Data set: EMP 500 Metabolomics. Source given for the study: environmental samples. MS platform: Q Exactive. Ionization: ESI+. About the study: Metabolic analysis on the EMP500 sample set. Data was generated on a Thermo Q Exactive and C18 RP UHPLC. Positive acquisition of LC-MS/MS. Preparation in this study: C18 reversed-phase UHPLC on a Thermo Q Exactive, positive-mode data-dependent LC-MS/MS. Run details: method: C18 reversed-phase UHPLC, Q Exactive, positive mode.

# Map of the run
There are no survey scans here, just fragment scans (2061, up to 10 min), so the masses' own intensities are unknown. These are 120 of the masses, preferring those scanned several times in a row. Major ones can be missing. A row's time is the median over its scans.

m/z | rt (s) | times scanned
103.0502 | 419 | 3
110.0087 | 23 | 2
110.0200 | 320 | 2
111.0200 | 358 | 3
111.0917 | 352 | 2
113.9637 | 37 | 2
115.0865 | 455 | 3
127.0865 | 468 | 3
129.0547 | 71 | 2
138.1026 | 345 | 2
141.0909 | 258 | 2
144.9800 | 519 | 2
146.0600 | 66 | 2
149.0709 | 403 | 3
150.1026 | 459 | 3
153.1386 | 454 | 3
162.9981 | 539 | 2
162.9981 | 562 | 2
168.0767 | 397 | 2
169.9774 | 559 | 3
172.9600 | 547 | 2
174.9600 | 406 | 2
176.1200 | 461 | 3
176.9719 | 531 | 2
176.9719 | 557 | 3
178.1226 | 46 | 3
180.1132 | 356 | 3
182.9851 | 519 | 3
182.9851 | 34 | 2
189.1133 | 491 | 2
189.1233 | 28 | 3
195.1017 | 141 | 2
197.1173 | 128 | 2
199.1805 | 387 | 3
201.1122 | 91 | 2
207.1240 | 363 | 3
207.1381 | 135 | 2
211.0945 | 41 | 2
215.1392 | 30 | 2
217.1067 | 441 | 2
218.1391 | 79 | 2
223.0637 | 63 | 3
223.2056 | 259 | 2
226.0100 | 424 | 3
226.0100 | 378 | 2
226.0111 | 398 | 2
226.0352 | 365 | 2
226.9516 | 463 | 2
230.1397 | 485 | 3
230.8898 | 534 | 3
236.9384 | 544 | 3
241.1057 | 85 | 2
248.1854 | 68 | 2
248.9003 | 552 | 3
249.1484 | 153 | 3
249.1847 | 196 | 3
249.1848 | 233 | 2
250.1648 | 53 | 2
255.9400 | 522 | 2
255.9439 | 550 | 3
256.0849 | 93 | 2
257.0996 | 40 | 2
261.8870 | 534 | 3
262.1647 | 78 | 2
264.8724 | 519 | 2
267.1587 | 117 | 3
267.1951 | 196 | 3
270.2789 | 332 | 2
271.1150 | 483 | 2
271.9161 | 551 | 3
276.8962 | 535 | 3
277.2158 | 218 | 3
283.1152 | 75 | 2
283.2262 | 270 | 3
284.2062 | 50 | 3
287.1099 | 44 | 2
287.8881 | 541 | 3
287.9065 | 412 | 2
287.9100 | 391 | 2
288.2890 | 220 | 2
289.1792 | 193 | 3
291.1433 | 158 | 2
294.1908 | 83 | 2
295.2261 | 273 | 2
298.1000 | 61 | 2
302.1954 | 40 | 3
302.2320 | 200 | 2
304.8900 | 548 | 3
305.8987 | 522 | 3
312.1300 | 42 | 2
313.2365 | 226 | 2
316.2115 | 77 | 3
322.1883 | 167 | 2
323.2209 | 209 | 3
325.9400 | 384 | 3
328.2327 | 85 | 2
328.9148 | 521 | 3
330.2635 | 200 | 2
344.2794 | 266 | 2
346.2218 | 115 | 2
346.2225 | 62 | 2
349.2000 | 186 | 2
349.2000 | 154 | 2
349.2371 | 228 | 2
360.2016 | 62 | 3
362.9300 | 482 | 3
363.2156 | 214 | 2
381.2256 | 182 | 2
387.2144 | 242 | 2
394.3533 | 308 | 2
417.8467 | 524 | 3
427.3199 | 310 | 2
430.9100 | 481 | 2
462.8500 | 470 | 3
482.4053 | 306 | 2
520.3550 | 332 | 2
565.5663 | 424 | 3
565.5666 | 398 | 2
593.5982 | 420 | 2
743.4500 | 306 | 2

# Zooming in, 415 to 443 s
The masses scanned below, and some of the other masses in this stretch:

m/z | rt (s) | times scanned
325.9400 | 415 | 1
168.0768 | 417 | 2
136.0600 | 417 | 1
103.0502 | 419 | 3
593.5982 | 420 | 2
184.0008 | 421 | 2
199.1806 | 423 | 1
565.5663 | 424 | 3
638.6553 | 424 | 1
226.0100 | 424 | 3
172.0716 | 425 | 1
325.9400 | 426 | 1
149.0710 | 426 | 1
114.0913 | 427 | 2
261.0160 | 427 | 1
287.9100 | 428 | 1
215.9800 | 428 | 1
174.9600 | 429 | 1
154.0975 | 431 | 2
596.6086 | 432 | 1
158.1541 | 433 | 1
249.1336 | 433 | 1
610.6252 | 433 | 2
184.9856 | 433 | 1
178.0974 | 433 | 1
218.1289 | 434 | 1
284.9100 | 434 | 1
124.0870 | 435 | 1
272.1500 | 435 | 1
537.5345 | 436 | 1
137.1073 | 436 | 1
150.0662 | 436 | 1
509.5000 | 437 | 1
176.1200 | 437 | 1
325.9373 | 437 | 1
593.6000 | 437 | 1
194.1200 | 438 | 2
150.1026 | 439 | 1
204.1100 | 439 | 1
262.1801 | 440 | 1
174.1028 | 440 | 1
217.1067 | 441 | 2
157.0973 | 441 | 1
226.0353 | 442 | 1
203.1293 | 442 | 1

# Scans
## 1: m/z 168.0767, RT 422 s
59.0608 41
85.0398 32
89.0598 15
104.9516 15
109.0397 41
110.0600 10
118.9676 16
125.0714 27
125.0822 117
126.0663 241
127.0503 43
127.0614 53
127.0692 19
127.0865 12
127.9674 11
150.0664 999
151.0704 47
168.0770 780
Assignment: Ion C7H10N3O2+, likely [M+H]+ of C7H9N3O2; structure open. (p = 0.97).
Chance of each structure for C7H9N3O2 [M+H]+:
N-(6-methoxypyrimidin-4-yl)acetamide, COc1cc(NC(C)=O)ncn1, p=0.06
CC(=O)c1c(N)nc(C)[nH]c1=O (in silico), p=0.04
N-(2-methyl-6-oxo-1H-pyrimidin-4-yl)acetamide, CC(=O)Nc1cc(=O)[nH]c(C)n1 (in silico), p=0.03
not listed, p=0.87
Peaks:
m/z 168.0770 C7H10N3O2+ (precursor)
m/z 150.0664 C7H8N3O+ loss of H2O
m/z 127.0503 C5H7N2O2+ loss of C2H3N
m/z 126.0663 C5H8N3O+ loss of C2H2O
m/z 109.0397 C5H5N2O+ loss of C2H5NO
m/z 59.0608 C2H7N2+

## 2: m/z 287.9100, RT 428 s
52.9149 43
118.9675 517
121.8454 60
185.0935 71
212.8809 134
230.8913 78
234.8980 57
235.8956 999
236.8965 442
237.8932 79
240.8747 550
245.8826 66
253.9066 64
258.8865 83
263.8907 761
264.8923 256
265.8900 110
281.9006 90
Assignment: Reads as inorganic or metal-containing ion. (p = 0.80)

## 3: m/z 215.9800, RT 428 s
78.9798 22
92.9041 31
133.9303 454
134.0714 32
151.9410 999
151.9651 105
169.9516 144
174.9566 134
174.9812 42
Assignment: Reads as inorganic or metal-containing ion. (p = 0.80)

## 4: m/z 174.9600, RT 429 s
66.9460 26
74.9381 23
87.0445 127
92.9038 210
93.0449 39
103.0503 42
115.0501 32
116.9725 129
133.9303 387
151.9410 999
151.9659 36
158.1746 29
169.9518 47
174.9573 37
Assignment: Reads as inorganic or metal-containing ion. (p = 0.80)

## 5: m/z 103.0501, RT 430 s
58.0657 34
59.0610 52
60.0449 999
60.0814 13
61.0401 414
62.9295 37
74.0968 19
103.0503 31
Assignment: Likely Acetylurea, CC(=O)NC(N)=O (C3H6N2O2, [M+H]+). (p = 0.80).
Chance of each structure for C3H6N2O2 [M+H]+:
Acetylurea, CC(=O)NC(N)=O, p=0.80
not listed, p=0.20
Peaks:
m/z 103.0503 C3H7N2O2+ (precursor)
m/z 60.0449 C2H6NO+ loss of HNCO
m/z 59.0610 C2H7N2+ loss of CO2

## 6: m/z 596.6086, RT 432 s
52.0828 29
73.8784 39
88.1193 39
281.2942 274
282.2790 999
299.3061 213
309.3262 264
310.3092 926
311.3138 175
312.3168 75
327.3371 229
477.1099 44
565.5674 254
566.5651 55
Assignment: [M+NH4]+ of C37H74N2O2; a weak lead is N-[2-(heptadecanoylamino)ethyl]octadecanamide, CCCCCCCCCCCCCCCCCC(=O)NCCNC(=O)CCCCCCCCCCCCCCCC or something close to it. (p = 0.50).
Peaks:
m/z 566.5651 C35H72N3O2+ loss of C2H6
m/z 565.5674 C36H73N2O2+ loss of CH5N
m/z 327.3371 C20H43N2O+
m/z 310.3092 C20H40NO+
m/z 309.3262 C20H41N2+
m/z 299.3061 C18H39N2O+
m/z 282.2790 C18H36NO+
m/z 281.2942 C18H37N2+

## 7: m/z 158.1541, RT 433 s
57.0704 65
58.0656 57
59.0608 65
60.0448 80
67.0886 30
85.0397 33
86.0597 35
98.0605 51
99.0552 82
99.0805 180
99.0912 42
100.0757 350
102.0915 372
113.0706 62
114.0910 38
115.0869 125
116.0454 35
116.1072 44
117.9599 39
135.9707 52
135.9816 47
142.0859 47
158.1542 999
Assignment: Ion C9H20NO+, likely [M+H]+ of C9H19NO; structure open. (p = 0.70).
Chance of each structure:
4-(tert-butylamino)pentan-2-one, CC(=O)CC(C)NC(C)(C)C as [M+H]+, p=0.05
trimethyl-(4-methyl-2-oxopentyl)azanium, CC(C)CC(=O)C[N+](C)(C)C as [M]+, p=0.05
not listed, p=0.90
Peaks:
m/z 158.1542 C9H20NO+ (precursor)
m/z 116.1072 C6H14NO+ loss of C3H6
m/z 114.0910 C6H12NO+ loss of C3H8
m/z 102.0915 C5H12NO+ loss of C4H8
m/z 100.0757 C5H10NO+ loss of C4H10
m/z 99.0805 C6H11O+ loss of C3H9N
m/z 86.0597 C4H8NO+ loss of C5H12
m/z 60.0448 C2H6NO+ loss of C7H14
m/z 58.0656 C3H8N+
m/z 57.0704 C4H9+

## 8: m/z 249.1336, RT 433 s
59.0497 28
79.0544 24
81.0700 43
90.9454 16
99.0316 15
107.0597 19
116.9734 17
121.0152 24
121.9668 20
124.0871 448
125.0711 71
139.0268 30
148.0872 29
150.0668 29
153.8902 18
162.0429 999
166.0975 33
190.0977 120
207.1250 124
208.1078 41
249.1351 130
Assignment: Ion formula probably C12H17N4O2+. Another ion of the same compound would help confirm this. (p = 0.85).
Peaks:
m/z 249.1351 C12H17N4O2+ (precursor)
m/z 208.1078 C10H14N3O2+ loss of C2H3N
m/z 207.1250 C10H15N4O+ loss of C2H2O
m/z 190.0977 C10H12N3O+ loss of C2H5NO
m/z 162.0429 C8H6N2O2+•
m/z 125.0711 C6H9N2O+
m/z 124.0871 C6H10N3+
m/z 81.0700 C6H9+

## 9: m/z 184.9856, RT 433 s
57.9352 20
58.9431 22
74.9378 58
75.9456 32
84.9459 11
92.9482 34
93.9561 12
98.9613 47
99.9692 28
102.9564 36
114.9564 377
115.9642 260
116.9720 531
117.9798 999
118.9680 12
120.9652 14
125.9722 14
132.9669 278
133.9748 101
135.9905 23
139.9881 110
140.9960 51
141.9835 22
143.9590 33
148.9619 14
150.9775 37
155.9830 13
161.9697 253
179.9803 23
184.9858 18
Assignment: Reads as inorganic or metal-containing ion. (p = 0.80)

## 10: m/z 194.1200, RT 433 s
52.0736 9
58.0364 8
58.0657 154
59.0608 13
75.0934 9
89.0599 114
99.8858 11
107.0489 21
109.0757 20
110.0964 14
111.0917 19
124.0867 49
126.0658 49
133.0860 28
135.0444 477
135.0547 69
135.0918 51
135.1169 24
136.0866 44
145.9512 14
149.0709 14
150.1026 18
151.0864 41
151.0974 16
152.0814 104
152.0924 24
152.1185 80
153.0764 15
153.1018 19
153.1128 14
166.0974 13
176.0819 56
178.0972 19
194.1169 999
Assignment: Ion C11H16NO2+, likely [M+H]+ of C11H15NO2; structure open. (p = 0.86).
Peaks:
m/z 194.1169 C11H16NO2+ (precursor)
m/z 135.1169 C10H15+ loss of CHNO2
m/z 135.0444 C8H7O2+ loss of C3H9N
m/z 107.0489 C7H7O+ loss of C4H9NO
m/z 58.0657 C3H8N+

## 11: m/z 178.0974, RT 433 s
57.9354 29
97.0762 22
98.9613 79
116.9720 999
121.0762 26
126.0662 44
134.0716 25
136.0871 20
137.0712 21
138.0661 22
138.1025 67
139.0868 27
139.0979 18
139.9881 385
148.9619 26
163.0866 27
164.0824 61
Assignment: Ion formula probably C9H12N3O+. A better scan would help confirm this. Much of the strong signal is not assigned to this ion.

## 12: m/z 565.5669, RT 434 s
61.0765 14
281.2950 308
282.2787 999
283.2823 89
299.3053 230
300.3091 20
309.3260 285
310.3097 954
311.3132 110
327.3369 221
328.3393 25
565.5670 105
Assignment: [M+H]+ of C36H72N2O2; probably N-[2-(hexadecanoylamino)ethyl]octadecanamide, CCCCCCCCCCCCCCCCCC(=O)NCCNC(=O)CCCCCCCCCCCCCCC or a near isomer. (p = 0.73). Likely class: Fatty Acyls.
Peaks:
m/z 565.5670 C36H73N2O2+ (precursor)
m/z 327.3369 C20H43N2O+
m/z 310.3097 C20H40NO+
m/z 309.3260 C20H41N2+
m/z 299.3053 C18H39N2O+
m/z 282.2787 C18H36NO+
m/z 281.2950 C18H37N2+

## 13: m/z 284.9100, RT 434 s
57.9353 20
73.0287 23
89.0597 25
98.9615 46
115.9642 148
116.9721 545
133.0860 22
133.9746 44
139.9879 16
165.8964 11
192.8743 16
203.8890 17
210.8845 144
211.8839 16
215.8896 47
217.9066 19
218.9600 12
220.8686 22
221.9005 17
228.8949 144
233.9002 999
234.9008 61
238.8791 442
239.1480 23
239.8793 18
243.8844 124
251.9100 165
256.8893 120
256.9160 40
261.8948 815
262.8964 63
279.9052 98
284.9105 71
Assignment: Reads as inorganic or metal-containing ion. (p = 0.80)

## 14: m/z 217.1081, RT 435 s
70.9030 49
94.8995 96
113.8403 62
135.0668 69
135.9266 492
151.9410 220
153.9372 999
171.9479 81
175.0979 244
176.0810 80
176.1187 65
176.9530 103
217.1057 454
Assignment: The ion is C11H13N4O+. Another ion of the same compound would help confirm this. Much of the strong signal is not assigned to this ion.

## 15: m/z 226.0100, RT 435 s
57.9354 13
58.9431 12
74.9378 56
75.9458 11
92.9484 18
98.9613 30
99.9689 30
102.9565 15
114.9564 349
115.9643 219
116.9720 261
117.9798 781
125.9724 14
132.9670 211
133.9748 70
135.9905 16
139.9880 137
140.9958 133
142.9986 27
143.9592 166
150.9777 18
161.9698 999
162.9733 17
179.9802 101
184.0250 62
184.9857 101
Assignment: Reads as inorganic or metal-containing ion. (p = 0.80)

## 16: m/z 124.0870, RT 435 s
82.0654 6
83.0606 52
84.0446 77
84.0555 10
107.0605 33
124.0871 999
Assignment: The ion is C6H10N3+. (p = 1.00). Likely class: Diazines.
Peaks:
m/z 124.0871 C6H10N3+ (precursor)
m/z 107.0605 C6H7N2+ loss of NH3
m/z 84.0555 C3H6N3+ loss of C3H4
m/z 83.0606 C4H7N2+ loss of C2H3N
m/z 82.0654 C5H8N+ loss of CH2N2

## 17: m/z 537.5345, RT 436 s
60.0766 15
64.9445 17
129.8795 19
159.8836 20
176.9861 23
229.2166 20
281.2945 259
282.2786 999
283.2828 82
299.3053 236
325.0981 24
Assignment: [M+H]+ of C34H68N2O2; a weak lead is N-[2-(hexadecanoylamino)ethyl]hexadecanamide, CCCCCCCCCCCCCCCC(=O)NCCNC(=O)CCCCCCCCCCCCCCC or something close to it. (p = 0.68). Likely class: Fatty Acyls.
Peaks:
m/z 299.3053 C18H39N2O+
m/z 282.2786 C18H36NO+
m/z 281.2945 C18H37N2+

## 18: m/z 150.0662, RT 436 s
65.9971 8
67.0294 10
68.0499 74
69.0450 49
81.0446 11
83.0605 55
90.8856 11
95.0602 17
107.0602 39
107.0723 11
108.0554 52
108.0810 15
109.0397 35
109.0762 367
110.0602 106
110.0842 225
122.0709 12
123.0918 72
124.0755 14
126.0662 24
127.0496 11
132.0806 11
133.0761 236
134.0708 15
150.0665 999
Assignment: Ion formula probably C7H8N3O+.

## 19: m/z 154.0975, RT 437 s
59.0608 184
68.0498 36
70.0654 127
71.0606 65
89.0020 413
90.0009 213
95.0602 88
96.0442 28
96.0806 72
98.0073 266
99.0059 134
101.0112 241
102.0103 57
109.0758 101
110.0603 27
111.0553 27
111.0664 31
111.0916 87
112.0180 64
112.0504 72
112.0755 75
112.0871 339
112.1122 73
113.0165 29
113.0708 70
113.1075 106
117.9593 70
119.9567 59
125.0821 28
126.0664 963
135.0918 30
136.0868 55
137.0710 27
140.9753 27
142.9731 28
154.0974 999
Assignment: Ion C7H12N3O+, likely [M+H]+ of C7H11N3O; structure open. (p = 0.86).
Chance of each structure for C7H11N3O [M+H]+:
N-Acetylhistamine, CC(=O)NCCc1c[nH]cn1, p=0.34
not listed, p=0.66
Peaks:
m/z 154.0974 C7H12N3O+ (precursor)
m/z 136.0868 C7H10N3+ loss of H2O
m/z 126.0664 C5H8N3O+ loss of C2H4
m/z 113.0708 C5H9N2O+ loss of C2H3N
m/z 112.0871 C5H10N3+ loss of C2H2O
m/z 112.0755 C6H10NO+ loss of CH2N2
m/z 112.0504 C4H6N3O+ loss of C3H6
m/z 111.0916 C6H11N2+ loss of HNCO
m/z 109.0758 C6H9N2+ loss of CH3NO
m/z 96.0806 C6H10N+ loss of CH2N2O
m/z 95.0602 C5H7N2+ loss of C2H5NO
m/z 71.0606 C3H7N2+ loss of C4H5NO
m/z 70.0654 C4H8N+ loss of C3H4N2O
m/z 59.0608 C2H7N2+ loss of C5H5NO

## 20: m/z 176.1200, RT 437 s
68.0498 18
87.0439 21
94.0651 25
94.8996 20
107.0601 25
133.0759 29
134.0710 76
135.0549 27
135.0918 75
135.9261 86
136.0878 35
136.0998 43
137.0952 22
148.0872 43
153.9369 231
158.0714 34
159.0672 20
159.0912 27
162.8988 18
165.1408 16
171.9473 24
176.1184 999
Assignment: Fragments with one fitting formula: 135.0918 C8H11N2+, 133.0759 C8H9N2+, 94.0651 C6H8N+, 68.0498 C4H6N+.

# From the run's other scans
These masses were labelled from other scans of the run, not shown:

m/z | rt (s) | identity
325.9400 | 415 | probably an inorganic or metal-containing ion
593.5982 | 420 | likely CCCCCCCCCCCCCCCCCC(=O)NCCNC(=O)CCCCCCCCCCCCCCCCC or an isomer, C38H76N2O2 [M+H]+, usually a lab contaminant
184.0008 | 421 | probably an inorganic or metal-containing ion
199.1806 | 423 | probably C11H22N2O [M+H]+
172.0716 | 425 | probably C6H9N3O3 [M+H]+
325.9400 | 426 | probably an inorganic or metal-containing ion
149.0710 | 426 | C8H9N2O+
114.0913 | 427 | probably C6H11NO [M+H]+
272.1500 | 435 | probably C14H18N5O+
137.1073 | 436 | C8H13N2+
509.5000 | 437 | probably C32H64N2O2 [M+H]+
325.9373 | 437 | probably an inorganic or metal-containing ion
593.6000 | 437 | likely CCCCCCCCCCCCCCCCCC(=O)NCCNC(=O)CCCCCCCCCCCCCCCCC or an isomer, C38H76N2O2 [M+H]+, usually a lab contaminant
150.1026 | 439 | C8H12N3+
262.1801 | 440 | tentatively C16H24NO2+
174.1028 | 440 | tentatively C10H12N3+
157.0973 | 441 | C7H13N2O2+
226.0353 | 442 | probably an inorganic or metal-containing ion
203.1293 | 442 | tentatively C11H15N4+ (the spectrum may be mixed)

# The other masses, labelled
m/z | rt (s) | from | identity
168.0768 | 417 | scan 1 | probably C7H9N3O2 [M+H]+
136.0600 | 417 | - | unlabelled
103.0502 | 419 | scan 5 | likely Acetylurea, C3H6N2O2 [M+H]+
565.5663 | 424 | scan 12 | likely N-[2-(hexadecanoylamino)ethyl]octadecanamide or an isomer, C36H72N2O2 [M+H]+, usually a lab contaminant
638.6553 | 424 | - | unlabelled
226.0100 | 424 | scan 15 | probably an inorganic or metal-containing ion
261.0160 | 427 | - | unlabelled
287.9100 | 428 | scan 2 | probably an inorganic or metal-containing ion
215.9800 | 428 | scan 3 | probably an inorganic or metal-containing ion
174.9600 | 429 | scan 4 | probably an inorganic or metal-containing ion
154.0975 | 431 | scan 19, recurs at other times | probably C7H11N3O [M+H]+ (perhaps background, or a peak's tail)
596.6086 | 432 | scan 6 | tentatively N-[2-(heptadecanoylamino)ethyl]octadecanamide or an isomer, C37H74N2O2 [M+NH4]+, usually a lab contaminant
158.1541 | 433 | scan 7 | probably C9H19NO [M+H]+
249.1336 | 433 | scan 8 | tentatively C12H17N4O2+
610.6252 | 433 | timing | probably [M+NH4]+ of the molecule that gives 593.6000 (C38H76N2O2), usually a lab contaminant
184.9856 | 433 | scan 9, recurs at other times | probably an inorganic or metal-containing ion (perhaps background, or a peak's tail)
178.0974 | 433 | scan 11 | tentatively C9H12N3O+ (the spectrum may be mixed)
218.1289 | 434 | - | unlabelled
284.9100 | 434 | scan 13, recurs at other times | probably an inorganic or metal-containing ion (perhaps background, or a peak's tail)
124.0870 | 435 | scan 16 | C6H10N3+
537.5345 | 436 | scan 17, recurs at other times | tentatively N-[2-(hexadecanoylamino)ethyl]hexadecanamide or an isomer, C34H68N2O2 [M+H]+, usually a lab contaminant (perhaps background, or a peak's tail)
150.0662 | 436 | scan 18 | tentatively C7H8N3O+
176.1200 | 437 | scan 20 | unlabelled
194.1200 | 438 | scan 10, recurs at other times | probably C11H15NO2 [M+H]+ (perhaps background, or a peak's tail)
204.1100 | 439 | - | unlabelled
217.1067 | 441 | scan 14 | probably C11H13N4O+ (the spectrum may be mixed)

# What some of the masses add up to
- At 437 s, 2 masses probably come from one molecule, likely CCCCCCCCCCCCCCCCCC(=O)NCCNC(=O)CCCCCCCCCCCCCCCCC or an isomer (C38H76N2O2), usually a lab contaminant: 593.6000 [M+H]+ and 610.6252 [M+NH4]+.